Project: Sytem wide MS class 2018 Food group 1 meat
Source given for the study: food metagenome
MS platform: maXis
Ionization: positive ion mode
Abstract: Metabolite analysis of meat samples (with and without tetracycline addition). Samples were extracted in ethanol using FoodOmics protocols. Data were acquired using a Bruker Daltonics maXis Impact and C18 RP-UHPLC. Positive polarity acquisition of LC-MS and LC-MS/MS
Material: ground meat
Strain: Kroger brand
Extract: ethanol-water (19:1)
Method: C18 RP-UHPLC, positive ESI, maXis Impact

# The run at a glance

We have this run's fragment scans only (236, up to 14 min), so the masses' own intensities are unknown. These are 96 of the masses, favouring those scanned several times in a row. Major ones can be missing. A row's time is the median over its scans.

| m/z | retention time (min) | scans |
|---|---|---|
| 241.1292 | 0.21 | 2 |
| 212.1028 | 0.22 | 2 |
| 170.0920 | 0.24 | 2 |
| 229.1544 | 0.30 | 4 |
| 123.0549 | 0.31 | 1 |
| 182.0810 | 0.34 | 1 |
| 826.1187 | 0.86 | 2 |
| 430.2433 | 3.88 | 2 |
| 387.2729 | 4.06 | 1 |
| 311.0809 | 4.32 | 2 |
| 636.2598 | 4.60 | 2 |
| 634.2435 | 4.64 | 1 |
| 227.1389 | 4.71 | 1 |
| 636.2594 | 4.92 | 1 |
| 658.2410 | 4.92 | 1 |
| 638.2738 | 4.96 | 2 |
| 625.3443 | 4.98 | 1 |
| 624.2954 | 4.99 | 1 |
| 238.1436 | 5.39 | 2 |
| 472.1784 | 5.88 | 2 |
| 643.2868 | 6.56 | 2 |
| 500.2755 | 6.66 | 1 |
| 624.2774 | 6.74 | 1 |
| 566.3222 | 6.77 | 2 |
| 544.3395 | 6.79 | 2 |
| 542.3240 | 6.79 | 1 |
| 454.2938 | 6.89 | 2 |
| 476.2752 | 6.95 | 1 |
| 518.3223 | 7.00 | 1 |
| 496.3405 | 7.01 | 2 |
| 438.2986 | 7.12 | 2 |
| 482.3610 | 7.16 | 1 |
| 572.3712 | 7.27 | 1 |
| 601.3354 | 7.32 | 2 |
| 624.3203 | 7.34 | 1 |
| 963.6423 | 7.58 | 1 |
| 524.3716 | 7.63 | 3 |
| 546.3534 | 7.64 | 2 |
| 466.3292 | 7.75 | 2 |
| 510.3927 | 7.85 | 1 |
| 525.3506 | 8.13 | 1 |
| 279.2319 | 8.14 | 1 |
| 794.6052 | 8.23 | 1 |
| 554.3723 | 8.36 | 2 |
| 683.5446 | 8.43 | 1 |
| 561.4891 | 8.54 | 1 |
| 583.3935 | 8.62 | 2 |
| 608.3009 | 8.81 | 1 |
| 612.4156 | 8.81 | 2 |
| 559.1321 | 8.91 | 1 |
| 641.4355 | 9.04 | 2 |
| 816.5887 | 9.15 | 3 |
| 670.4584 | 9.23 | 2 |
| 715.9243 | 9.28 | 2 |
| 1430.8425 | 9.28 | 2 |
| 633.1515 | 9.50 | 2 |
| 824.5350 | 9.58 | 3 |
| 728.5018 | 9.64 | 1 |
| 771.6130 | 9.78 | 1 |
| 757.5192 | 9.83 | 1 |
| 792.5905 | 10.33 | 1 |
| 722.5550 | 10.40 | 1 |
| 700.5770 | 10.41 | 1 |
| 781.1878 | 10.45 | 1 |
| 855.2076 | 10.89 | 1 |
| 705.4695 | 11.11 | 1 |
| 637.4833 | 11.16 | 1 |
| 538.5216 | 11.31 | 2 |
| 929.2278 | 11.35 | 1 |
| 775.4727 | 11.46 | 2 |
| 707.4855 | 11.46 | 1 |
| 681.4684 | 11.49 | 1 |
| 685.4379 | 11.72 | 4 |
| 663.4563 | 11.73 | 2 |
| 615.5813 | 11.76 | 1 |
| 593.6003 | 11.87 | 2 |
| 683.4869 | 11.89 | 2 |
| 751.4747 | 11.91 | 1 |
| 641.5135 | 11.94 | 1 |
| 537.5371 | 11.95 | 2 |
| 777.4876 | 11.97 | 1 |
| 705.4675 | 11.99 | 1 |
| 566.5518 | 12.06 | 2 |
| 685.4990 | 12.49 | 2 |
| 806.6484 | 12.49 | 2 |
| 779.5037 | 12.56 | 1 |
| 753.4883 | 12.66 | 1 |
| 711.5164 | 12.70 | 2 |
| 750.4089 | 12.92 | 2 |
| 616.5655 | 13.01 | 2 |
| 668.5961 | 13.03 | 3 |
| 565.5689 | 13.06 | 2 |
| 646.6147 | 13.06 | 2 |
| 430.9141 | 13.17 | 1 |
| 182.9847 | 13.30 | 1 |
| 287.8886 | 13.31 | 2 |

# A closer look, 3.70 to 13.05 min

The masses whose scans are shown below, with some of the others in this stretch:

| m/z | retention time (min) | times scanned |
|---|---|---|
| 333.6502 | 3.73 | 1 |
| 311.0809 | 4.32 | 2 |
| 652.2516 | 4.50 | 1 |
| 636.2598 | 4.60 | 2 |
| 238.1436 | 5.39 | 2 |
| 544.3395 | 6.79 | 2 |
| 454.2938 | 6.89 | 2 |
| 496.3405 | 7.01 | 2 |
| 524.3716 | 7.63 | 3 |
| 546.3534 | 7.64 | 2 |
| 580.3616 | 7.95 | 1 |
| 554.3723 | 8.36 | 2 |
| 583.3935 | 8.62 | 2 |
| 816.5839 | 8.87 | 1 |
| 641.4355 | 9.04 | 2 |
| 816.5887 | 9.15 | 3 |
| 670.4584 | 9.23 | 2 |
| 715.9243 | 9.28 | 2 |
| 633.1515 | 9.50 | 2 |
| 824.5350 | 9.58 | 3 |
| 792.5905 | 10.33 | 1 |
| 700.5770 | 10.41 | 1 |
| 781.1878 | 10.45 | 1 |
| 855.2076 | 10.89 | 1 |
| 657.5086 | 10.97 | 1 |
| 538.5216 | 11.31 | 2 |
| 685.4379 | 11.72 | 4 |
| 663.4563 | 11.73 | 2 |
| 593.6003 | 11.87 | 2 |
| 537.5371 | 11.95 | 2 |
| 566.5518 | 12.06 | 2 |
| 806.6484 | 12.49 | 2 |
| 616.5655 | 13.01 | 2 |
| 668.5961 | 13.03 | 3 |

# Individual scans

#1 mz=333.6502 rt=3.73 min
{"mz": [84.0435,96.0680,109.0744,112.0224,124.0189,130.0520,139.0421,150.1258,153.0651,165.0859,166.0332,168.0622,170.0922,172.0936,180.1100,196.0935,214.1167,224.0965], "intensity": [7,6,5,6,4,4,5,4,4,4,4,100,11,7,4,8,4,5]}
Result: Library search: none. No formula scored well. By mass alone: 84.0435 C4H6NO+.

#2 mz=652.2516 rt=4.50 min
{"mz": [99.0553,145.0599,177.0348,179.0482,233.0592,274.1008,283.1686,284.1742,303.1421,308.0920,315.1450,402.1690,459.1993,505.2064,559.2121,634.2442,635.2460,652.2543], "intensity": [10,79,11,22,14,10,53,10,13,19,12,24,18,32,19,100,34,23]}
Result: Likely formula C30H41N3O11S ([M+H]+, ion C30H42N3O11S+).
Peak formulas, by exact mass: 99.0553 C4H7N2O+; 145.0599 C5H9N2O3+; 177.0348 C8H7N3S+•; 274.1008 C14H16N3OS+; 402.1690 C17H28N3O6S+; 505.2064 C26H33O10+; 559.2121 C28H35N2O8S+ loss of C2H7NO3; 634.2442 C30H40N3O10S+ loss of H2O; 652.2543 precursor

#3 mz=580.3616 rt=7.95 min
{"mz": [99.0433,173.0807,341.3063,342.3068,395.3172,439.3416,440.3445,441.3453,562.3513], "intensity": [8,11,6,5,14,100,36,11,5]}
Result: Tentatively the lipid PE 23:1;O (C28H54NO9P, [M+H]+).
Peak formulas, by exact mass: 99.0433 C5H7O2+; 173.0807 C8H13O4+; 341.3063 C21H41O3+; 439.3416 C26H47O5+; 562.3513 C28H53NO8P+ loss of H2O

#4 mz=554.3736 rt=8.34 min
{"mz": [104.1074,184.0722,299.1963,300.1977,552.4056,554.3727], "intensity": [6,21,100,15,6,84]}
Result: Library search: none. Candidate ion formulas, none certain: C27H58NO6P2+, score 0.24. By mass alone: 104.1074 C5H14NO+.

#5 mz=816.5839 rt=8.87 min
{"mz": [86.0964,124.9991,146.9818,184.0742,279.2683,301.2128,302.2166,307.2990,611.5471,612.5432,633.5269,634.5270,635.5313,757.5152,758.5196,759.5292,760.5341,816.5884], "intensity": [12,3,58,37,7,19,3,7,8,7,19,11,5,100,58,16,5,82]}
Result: Probably PC O-38:5, C46H84NO7P, as [M+Na]+.
Peak formulas, by exact mass: 86.0964 C5H12N+; 146.9818 C2H5NaO4P+; 279.2683 C19H35O+; 301.2128 C18H30NaO2+; 307.2990 C21H39O+; 612.5432 C35H76NNaO3P+; 633.5269 C43H69O3+; 634.5270 C37H74NNaO3P+; 757.5152 C43H75NaO7P+ loss of C3H9N; 758.5196 C43H76NaO7P+•; 759.5292 C43H77NaO7P+ loss of C3H7N; 816.5884 precursor

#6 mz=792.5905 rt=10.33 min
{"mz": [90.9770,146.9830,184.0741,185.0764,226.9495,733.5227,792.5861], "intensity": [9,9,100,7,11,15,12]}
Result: Likely formula C46H82NO7P ([M+H]+, ion C46H83NO7P+).
Peak formulas, by exact mass: 184.0741 C5H15NO4P+; 792.5861 precursor

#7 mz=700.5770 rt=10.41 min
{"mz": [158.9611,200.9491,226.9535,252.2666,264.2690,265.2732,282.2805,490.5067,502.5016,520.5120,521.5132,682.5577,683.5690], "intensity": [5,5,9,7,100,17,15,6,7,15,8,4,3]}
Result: Tentatively the lipid HexCer 34:1;O2 (C40H77NO8, [M+H]+). This scan alone may not settle the call.
Peak formulas, by exact mass: 264.2690 C18H34N+; 682.5577 C40H76NO7+ loss of H2O

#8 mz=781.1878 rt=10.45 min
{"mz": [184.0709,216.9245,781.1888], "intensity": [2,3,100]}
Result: Reads as siloxane background ion. This scan alone may not settle the call.

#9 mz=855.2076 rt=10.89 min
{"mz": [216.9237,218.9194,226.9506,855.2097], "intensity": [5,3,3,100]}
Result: Reads as siloxane background ion. This scan alone may not settle the call.

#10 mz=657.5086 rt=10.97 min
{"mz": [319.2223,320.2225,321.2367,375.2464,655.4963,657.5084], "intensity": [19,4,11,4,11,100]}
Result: Composition C39H70NaO6+; not identified further. This scan alone may not settle the call.

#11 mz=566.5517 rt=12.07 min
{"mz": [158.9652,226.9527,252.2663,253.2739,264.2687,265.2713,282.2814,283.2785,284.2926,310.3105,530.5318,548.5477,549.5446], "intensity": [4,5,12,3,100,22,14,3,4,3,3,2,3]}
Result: Tentatively the lipid Cer 36:1;O2 (C36H71NO3, [M+H]+). This ion alone may not settle the call.
Peak formulas, by exact mass: 264.2687 C18H34N+

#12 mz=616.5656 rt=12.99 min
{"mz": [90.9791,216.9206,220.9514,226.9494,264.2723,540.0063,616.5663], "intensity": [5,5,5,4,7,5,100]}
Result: Reads as inorganic or metal-containing ion.

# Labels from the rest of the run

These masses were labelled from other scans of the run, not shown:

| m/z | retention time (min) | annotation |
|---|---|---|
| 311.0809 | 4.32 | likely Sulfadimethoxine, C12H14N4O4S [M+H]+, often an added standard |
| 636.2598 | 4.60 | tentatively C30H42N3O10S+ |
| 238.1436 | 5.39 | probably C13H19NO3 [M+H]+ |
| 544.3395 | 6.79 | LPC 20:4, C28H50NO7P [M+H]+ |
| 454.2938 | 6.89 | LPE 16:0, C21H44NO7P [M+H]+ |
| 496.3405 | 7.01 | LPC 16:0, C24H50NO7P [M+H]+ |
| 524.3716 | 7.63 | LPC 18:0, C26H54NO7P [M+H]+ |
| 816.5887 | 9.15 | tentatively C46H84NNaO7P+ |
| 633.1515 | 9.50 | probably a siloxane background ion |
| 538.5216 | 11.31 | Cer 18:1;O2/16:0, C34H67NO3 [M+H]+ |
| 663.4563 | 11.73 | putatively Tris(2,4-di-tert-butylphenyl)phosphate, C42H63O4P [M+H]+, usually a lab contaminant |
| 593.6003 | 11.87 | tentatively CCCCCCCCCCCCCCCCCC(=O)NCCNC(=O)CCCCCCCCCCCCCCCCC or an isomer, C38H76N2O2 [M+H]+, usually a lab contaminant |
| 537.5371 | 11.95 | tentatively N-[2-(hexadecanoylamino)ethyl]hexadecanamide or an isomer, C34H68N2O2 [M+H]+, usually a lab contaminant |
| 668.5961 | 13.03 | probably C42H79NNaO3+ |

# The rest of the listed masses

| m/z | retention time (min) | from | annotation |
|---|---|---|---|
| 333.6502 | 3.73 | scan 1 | unassigned |
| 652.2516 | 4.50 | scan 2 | probably C30H41N3O11S [M+H]+ |
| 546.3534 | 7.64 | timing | probably [M+Na]+ of the molecule that gives 524.3716 (LPC 18:0) |
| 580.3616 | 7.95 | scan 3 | tentatively PE 23:1;O, C28H54NO9P [M+H]+ |
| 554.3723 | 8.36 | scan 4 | unassigned |
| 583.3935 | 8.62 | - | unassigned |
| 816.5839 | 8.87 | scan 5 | likely PC O-38:5, C46H84NO7P [M+Na]+ |
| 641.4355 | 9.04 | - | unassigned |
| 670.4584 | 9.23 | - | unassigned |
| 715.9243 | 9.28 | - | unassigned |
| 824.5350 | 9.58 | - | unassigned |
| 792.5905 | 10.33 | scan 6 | probably C46H82NO7P [M+H]+ |
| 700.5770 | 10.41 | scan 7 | tentatively HexCer 34:1;O2, C40H77NO8 [M+H]+ |
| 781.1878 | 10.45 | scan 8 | probably a siloxane background ion |
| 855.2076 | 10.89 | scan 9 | probably a siloxane background ion |
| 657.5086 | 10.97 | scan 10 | probably C39H70NaO6+ |
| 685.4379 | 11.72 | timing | probably [M+Na]+ of the molecule that gives 663.4563 (putatively Tris(2,4-di-tert-butylphenyl)phosphate), usually a lab contaminant |
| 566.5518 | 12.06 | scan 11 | tentatively Cer 36:1;O2, C36H71NO3 [M+H]+ |
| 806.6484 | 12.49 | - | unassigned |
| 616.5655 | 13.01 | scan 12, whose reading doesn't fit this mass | unassigned |

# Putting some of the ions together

- At 7.63 min, 2 masses probably come from one molecule, LPC 18:0 (C26H54NO7P): 524.3716 [M+H]+ and 546.3534 [M+Na]+.
- At 11.73 min, 2 masses probably come from one molecule, putatively Tris(2,4-di-tert-butylphenyl)phosphate (C42H63O4P), usually a lab contaminant: 663.4563 [M+H]+ and 685.4379 [M+Na]+.